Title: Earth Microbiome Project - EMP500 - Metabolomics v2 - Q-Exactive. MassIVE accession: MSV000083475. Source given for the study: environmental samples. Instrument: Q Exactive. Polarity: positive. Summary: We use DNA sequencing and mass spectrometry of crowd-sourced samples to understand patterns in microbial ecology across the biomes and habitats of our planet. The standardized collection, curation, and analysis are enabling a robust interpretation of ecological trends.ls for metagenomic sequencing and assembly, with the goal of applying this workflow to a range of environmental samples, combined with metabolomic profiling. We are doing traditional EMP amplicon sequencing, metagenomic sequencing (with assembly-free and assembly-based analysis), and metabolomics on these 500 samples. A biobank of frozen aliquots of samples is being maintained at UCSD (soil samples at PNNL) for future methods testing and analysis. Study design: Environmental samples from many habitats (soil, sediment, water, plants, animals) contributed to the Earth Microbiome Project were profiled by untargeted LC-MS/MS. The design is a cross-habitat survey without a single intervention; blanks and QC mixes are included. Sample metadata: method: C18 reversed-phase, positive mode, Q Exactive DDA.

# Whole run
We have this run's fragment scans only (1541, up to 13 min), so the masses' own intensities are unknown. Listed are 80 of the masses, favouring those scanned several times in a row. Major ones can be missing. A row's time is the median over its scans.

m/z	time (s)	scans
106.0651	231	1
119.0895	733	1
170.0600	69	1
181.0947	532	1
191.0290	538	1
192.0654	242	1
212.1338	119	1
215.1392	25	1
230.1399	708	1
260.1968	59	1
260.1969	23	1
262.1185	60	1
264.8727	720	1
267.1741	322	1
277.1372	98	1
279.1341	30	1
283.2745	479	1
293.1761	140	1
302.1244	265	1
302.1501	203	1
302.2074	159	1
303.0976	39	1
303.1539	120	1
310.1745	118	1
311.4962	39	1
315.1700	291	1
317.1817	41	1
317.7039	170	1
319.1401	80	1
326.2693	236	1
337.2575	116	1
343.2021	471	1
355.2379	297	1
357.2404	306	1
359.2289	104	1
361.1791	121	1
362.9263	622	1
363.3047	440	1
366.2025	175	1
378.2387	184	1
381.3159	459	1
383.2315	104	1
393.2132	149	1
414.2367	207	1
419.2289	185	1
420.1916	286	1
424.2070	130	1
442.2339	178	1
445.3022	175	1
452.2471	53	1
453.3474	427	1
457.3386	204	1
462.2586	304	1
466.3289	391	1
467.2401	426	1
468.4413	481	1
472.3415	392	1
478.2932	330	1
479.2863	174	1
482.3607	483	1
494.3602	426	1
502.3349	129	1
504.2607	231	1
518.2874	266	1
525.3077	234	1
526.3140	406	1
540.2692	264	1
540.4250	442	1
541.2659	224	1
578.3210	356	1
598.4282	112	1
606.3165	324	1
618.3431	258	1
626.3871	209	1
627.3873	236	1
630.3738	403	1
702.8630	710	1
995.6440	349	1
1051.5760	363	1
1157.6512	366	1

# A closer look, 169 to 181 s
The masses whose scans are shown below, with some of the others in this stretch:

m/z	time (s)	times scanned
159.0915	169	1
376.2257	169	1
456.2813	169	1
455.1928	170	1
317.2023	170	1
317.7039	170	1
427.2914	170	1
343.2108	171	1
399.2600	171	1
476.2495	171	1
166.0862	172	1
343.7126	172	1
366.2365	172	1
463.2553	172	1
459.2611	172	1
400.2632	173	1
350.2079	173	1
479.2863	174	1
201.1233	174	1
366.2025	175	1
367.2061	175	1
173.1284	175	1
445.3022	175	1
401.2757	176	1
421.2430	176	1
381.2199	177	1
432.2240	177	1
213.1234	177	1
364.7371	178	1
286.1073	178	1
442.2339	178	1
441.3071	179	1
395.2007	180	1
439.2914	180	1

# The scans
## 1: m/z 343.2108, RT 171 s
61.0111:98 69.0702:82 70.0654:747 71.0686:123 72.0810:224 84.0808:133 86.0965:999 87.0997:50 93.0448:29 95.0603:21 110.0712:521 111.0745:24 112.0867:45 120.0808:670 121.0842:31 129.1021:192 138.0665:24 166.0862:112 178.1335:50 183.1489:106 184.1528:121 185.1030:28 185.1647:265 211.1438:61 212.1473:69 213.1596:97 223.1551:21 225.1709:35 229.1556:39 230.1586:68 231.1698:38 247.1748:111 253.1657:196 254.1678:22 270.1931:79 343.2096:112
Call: Low-mass fragments fit 129.1021 C6H13N2O+, 120.0808 C8H10N+, 110.0712 C5H8N3+, 86.0965 C5H12N+, 84.0808 C5H10N+, 72.0810 C4H10N+, 70.0654 C4H8N+, 69.0702 C5H9+. Often a marker: 120.0808 (phenylalanine immonium), 110.0712 (histidine immonium), 86.0965 (leucine or isoleucine immonium); isomers are possible.

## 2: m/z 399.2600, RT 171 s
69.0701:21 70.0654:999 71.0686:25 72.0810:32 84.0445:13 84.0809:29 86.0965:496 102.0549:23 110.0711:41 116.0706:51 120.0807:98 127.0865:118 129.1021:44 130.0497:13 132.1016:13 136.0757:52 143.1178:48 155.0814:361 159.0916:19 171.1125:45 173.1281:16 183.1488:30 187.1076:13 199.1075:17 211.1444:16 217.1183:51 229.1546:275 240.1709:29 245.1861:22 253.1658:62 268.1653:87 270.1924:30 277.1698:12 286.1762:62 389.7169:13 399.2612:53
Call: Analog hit: diprotin A | CCC(C)C(N)C(=O)N1CCCC1C(=O)NC(C(=O)O)C(C)CC | [M+H]+ | delta +57.0215 | +C2H3NO. Ion C19H35N4O5+, neutral C19H34N4O5. The link is tentative.
Fragment ions: 399.2612 C19H35N4O5+ (precursor) | 286.1762 C13H24N3O4+ | 268.1653 C13H22N3O3+ | 240.1709 C12H22N3O2+ | 229.1546 C11H21N2O3+ | 211.1444 C11H19N2O2+ | 183.1488 C10H19N2O+ | 155.0814 C7H11N2O2+ | 143.1178 C7H15N2O+ | 132.1016 C6H14NO2+ | 127.0865 C6H11N2O+ | 116.0706 C5H10NO2+ | 86.0965 C5H12N+ | 70.0654 C4H8N+ | 69.0701 C5H9+

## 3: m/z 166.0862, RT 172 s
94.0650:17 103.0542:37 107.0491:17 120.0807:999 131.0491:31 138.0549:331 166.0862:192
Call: Ion formula C9H12NO2+; adduct and structure open. Estimated probability 1.00.
Fragment ions: 166.0862 C9H12NO2+ (precursor) | 138.0549 C7H8NO2+ loss of C2H4 | 120.0807 C8H10N+ loss of CH2O2

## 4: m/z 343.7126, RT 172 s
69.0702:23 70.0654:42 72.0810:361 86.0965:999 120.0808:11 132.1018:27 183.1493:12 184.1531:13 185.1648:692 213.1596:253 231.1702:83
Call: Low-mass fragments fit 86.0965 C5H12N+, 72.0810 C4H10N+. Often a marker: 86.0965 (leucine or isoleucine immonium); isomers are possible.

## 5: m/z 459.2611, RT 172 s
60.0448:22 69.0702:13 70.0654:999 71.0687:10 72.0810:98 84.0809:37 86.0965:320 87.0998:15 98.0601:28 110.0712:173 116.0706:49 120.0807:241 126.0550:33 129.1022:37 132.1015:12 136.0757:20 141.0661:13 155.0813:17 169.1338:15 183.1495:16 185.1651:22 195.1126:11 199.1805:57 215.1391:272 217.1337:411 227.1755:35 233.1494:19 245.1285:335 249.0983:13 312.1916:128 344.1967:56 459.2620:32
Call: C21H39N4O5S+; most likely C21H38N4O5S as [M+H]+. No structure assigned. Estimated probability 0.92. Class: Carboxylic acids and derivatives.
Fragment ions: 459.2620 C21H39N4O5S+ (precursor) | 344.1967 C19H26N3O3+ | 312.1916 C15H26N3O4+ | 245.1285 C14H17N2O2+ | 217.1337 C13H17N2O+ | 215.1391 C10H19N2O3+ | 199.1805 C11H23N2O+ | 120.0807 C8H10N+ | 116.0706 C5H10NO2+ | 110.0712 C5H8N3+ | 86.0965 C5H12N+ | 72.0810 C4H10N+ | 70.0654 C4H8N+

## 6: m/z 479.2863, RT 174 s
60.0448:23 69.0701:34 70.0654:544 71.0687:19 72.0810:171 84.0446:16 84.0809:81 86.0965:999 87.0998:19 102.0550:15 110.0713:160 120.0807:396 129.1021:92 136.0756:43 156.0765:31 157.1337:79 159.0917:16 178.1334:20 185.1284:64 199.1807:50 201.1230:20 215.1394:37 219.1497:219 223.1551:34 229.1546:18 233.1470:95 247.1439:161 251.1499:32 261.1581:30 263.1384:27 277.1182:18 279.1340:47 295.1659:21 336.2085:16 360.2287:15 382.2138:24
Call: Ranked ion formulas (unconfirmed): C24H39N4O6+ 0.32. Low-mass fragments fit 157.1337 C8H17N2O+, 129.1021 C6H13N2O+, 120.0807 C8H10N+, 110.0713 C5H8N3+, 86.0965 C5H12N+, 84.0809 C5H10N+, 72.0810 C4H10N+, 70.0654 C4H8N+. Often a marker: 120.0807 (phenylalanine immonium), 110.0713 (histidine immonium), 86.0965 (leucine or isoleucine immonium); isomers are possible.

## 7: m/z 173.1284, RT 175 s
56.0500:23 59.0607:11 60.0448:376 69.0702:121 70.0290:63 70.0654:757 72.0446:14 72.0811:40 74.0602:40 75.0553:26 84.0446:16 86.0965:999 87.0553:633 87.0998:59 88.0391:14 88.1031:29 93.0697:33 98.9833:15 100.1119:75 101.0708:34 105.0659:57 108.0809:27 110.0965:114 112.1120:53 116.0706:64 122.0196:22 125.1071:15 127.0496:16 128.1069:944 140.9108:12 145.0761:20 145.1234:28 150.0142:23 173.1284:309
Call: Ion formula C8H17N2O2+; adduct and structure open. Estimated probability 1.00. Class: Carboxylic acids and derivatives.
Fragment ions: 173.1284 C8H17N2O2+ (precursor) | 128.1069 C7H14NO+ loss of CH3NO | 116.0706 C5H10NO2+ loss of C3H7N | 112.1120 C7H14N+ loss of CH3NO2 | 110.0965 C7H12N+ loss of CH5NO2 | 105.0659 C3H9N2O2+ loss of C5H8 | 100.1119 C6H14N+ loss of C2H3NO2 | 87.0553 C3H7N2O+ loss of C5H10O | 86.0965 C5H12N+ loss of C3H5NO2 | 70.0654 C4H8N+ | 70.0290 C3H4NO+ | 69.0702 C5H9+ | 60.0448 C2H6NO+

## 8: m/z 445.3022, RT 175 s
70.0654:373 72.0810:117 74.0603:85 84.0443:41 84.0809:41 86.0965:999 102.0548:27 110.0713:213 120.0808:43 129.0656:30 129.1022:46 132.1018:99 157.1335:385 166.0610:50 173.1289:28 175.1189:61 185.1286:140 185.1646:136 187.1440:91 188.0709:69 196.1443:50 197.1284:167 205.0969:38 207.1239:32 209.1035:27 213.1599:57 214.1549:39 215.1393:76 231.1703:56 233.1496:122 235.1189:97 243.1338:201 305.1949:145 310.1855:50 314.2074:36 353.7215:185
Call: C21H41N4O6+; most likely C21H40N4O6 as [M+H]+. No structure assigned. Estimated probability 0.92.
Fragment ions: 305.1949 C15H29O6+ | 243.1338 C11H19N2O4+ | 235.1189 C11H15N4O2+ | 233.1496 C10H21N2O4+ | 231.1703 C11H23N2O3+ | 215.1393 C10H19N2O3+ | 213.1599 C11H21N2O2+ | 197.1284 C10H17N2O2+ | 196.1443 C10H18N3O+ | 188.0709 C11H10NO2+ | 187.1440 C9H19N2O2+ | 185.1646 C10H21N2O+ | 185.1286 C9H17N2O2+ | 175.1189 C6H15N4O2+ | 166.0610 C7H8N3O2+ | 157.1335 C8H17N2O+ | 132.1018 C6H14NO2+ | 129.1022 C6H13N2O+ | 120.0808 C8H10N+ | 110.0713 C5H8N3+ | 86.0965 C5H12N+ | 84.0809 C5H10N+ | 84.0443 C4H6NO+ | 74.0603 C3H8NO+ | 72.0810 C4H10N+ | 70.0654 C4H8N+

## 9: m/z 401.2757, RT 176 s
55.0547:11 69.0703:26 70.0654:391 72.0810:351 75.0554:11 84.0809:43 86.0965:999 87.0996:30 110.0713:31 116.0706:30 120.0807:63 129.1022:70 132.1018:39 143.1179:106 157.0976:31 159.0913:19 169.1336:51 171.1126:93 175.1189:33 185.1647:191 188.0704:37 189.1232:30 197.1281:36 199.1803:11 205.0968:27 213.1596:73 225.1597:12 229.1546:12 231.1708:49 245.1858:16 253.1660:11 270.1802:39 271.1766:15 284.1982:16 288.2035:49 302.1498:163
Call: C19H37N4O5+; most likely C19H36N4O5 as [M+H]+. No structure assigned. Estimated probability 0.98. Class: Polypeptides.
Fragment ions: 231.1708 C11H23N2O3+ | 213.1596 C11H21N2O2+ | 185.1647 C10H21N2O+ | 171.1126 C8H15N2O2+ | 169.1336 C9H17N2O+ | 143.1179 C7H15N2O+ | 129.1022 C6H13N2O+ | 120.0807 C8H10N+ | 86.0965 C5H12N+ | 84.0809 C5H10N+ | 72.0810 C4H10N+ | 70.0654 C4H8N+

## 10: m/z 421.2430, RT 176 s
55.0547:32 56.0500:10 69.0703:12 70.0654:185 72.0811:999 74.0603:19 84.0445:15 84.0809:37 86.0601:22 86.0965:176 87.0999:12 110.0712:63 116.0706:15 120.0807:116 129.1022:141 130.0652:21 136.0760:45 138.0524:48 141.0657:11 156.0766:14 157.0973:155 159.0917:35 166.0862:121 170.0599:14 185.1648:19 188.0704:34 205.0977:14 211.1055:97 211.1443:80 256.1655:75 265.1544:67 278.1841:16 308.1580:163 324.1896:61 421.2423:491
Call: C21H33N4O5+; most likely C21H32N4O5 as [M+H]+. No structure assigned. Estimated probability 0.97. Class: Polypeptides.
Fragment ions: 421.2423 C21H33N4O5+ (precursor) | 265.1544 C14H21N2O3+ | 256.1655 C12H22N3O3+ | 211.1443 C11H19N2O2+ | 166.0862 C9H12NO2+ | 157.0973 C7H13N2O2+ | 136.0760 C8H10NO+ | 129.1022 C6H13N2O+ | 120.0807 C8H10N+ | 110.0712 C5H8N3+ | 86.0965 C5H12N+ | 72.0811 C4H10N+ | 70.0654 C4H8N+

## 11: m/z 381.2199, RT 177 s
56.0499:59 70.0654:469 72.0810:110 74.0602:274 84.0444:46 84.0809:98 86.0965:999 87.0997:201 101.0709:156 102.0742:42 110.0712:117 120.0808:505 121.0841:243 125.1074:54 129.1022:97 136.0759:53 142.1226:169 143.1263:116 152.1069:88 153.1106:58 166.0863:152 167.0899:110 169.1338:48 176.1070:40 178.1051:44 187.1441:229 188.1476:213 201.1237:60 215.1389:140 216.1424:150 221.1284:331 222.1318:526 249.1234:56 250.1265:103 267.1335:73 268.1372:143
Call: Ranked ion formulas (unconfirmed): C20H33N2O3S+ 0.79. If right, neutral C20H32N2O3S, [M+H]+. If C20H33N2O3S+: assigned product ions: 268.1372 C14H22NO2S+, 250.1265 C14H20NOS+, 249.1234 C13H17N2O3+, 222.1318 C13H20NS+, 221.1284 C12H17N2O2+, 216.1424 C11H22NOS+, 215.1389 C10H19N2O3+, 201.1237 C9H17N2O3+, 188.1476 C10H22NS+, 187.1441 C9H19N2O2+, 176.1070 C11H14NO+, 169.1338 C9H17N2O+, 166.0863 C9H12NO2+, 152.1069 C9H14NO+, 142.1226 C8H16NO+, 136.0759 C8H10NO+, 129.1022 C6H13N2O+, 125.1074 C7H13N2+, 120.0808 C8H10N+, 101.0709 C4H9N2O+, 86.0965 C5H12N+, 84.0809 C5H10N+, 84.0444 C4H6NO+, 74.0602 C3H8NO+, 72.0810 C4H10N+, 70.0654 C4H8N+, 56.0499 C3H6N+.

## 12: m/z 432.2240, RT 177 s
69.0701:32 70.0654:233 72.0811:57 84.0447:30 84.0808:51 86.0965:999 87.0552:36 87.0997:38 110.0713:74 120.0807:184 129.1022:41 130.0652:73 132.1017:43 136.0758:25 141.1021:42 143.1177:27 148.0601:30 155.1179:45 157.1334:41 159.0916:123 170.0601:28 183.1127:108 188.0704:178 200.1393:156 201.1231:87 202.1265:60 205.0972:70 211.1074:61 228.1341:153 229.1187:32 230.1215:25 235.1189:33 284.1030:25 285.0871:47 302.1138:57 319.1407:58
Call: C21H30N5O5+; most likely C21H29N5O5 as [M+H]+. No structure assigned. Estimated probability 0.84. Class: Polypeptides. A better scan would help confirm this.
Structure candidates for C21H29N5O5 [M+H]+, most likely first: CCC(C)C(NC(=O)C(N)CC(N)=O)C(=O)NC(Cc1c[nH]c2ccccc12)C(=O)O: 0.06 | CC(C)CC(NC(=O)C(N)CC(N)=O)C(=O)NC(Cc1c[nH]c2ccccc12)C(=O)O: 0.04 | none of these: 0.90
Fragment ions: 319.1407 C15H19N4O4+ | 302.1138 C15H16N3O4+ | 285.0871 C15H13N2O4+ | 228.1341 C10H18N3O3+ | 211.1074 C10H15N2O3+ | 205.0972 C11H13N2O2+ | 201.1231 C9H17N2O3+ | 200.1393 C9H18N3O2+ | 188.0704 C11H10NO2+ | 183.1127 C9H15N2O2+ | 159.0916 C10H11N2+ | 157.1334 C8H17N2O+ | 155.1179 C8H15N2O+ | 141.1021 C7H13N2O+ | 132.1017 C6H14NO2+ | 130.0652 C9H8N+ | 129.1022 C6H13N2O+ | 120.0807 C8H10N+ | 110.0713 C5H8N3+ | 86.0965 C5H12N+ | 84.0808 C5H10N+ | 72.0811 C4H10N+ | 70.0654 C4H8N+

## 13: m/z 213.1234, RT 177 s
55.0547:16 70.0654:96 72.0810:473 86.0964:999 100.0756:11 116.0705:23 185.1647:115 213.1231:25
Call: C10H17N2O3+; most likely C10H16N2O3 as [M+H]+. No structure assigned. Estimated probability 0.74. Class: Carboxylic acids and derivatives.
Structure candidates for C10H16N2O3 [M+H]+, most likely first: Pro-Pro, O=C(O)C1CCCN1C(=O)C1CCCN1: 0.36 | none of these: 0.64
Fragment ions: 213.1231 C10H17N2O3+ (precursor) | 86.0964 C5H12N+ | 72.0810 C4H10N+ | 70.0654 C4H8N+

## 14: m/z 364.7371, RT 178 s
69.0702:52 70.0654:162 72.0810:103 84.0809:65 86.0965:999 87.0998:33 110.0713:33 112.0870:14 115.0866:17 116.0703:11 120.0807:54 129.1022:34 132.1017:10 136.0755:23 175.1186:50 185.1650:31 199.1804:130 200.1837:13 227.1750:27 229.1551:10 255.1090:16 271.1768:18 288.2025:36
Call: Low-mass fragments fit 120.0807 C8H10N+, 86.0965 C5H12N+, 84.0809 C5H10N+, 72.0810 C4H10N+, 70.0654 C4H8N+, 69.0702 C5H9+. Often a marker: 86.0965 (leucine or isoleucine immonium), 70.0654 (proline immonium); isomers are possible.

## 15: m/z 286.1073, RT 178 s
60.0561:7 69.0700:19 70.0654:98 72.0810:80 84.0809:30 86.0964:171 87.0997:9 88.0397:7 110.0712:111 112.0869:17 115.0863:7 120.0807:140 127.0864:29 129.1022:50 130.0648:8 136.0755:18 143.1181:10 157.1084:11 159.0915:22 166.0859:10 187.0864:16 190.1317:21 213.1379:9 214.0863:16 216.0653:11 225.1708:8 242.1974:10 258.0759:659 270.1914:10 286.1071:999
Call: Best ion formula, uncertain: C16H16NO4+. Estimated probability 0.67.
Fragment ions: 286.1071 C16H16NO4+ (precursor) | 258.0759 C14H12NO4+ loss of C2H4 | 120.0807 C8H10N+ | 84.0809 C5H10N+ | 72.0810 C4H10N+ | 70.0654 C4H8N+

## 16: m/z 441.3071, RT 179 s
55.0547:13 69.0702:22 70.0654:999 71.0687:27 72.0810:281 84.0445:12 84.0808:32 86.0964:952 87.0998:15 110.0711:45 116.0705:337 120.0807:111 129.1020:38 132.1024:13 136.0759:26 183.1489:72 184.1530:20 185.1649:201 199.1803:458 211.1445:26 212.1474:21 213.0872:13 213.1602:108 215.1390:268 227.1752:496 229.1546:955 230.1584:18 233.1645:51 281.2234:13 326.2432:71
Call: C22H41N4O5+; most likely C22H40N4O5 as [M+H]+. No structure assigned. Estimated probability 0.98. Class: Polypeptides.
Fragment ions: 326.2432 C17H32N3O3+ | 233.1645 C14H21N2O+ | 229.1546 C11H21N2O3+ | 227.1752 C12H23N2O2+ | 215.1390 C10H19N2O3+ | 213.1602 C11H21N2O2+ | 199.1803 C11H23N2O+ | 185.1649 C10H21N2O+ | 183.1489 C10H19N2O+ | 120.0807 C8H10N+ | 116.0705 C5H10NO2+ | 110.0711 C5H8N3+ | 86.0964 C5H12N+ | 72.0810 C4H10N+ | 70.0654 C4H8N+

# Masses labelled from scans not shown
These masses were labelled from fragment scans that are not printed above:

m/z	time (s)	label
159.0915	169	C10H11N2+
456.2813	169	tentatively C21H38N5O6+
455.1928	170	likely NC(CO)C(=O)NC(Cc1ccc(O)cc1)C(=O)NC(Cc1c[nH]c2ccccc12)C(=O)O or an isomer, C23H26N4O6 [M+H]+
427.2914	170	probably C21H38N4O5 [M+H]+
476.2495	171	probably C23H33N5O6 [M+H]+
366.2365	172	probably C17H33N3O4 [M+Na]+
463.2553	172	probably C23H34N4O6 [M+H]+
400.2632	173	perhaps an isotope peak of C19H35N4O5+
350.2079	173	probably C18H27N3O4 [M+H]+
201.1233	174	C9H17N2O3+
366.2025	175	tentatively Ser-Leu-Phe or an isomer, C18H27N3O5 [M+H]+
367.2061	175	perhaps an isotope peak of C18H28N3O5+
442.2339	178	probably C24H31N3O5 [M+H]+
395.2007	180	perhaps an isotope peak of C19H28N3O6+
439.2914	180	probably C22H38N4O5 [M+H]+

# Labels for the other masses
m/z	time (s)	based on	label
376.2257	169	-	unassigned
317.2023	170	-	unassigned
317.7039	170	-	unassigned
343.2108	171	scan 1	unassigned
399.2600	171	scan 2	probably C19H34N4O5 [M+H]+
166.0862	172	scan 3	C9H12NO2+
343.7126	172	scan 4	unassigned
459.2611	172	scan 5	probably C21H38N4O5S [M+H]+
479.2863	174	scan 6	unassigned
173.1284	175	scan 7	C8H17N2O2+
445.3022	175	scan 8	probably C21H40N4O6 [M+H]+
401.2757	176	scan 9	probably C19H36N4O5 [M+H]+
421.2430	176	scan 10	probably C21H32N4O5 [M+H]+
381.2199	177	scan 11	unassigned
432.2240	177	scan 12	probably C21H29N5O5 [M+H]+
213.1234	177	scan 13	probably C10H16N2O3 [M+H]+
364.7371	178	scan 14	unassigned
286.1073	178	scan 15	tentatively C16H16NO4+
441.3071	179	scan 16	probably C22H40N4O5 [M+H]+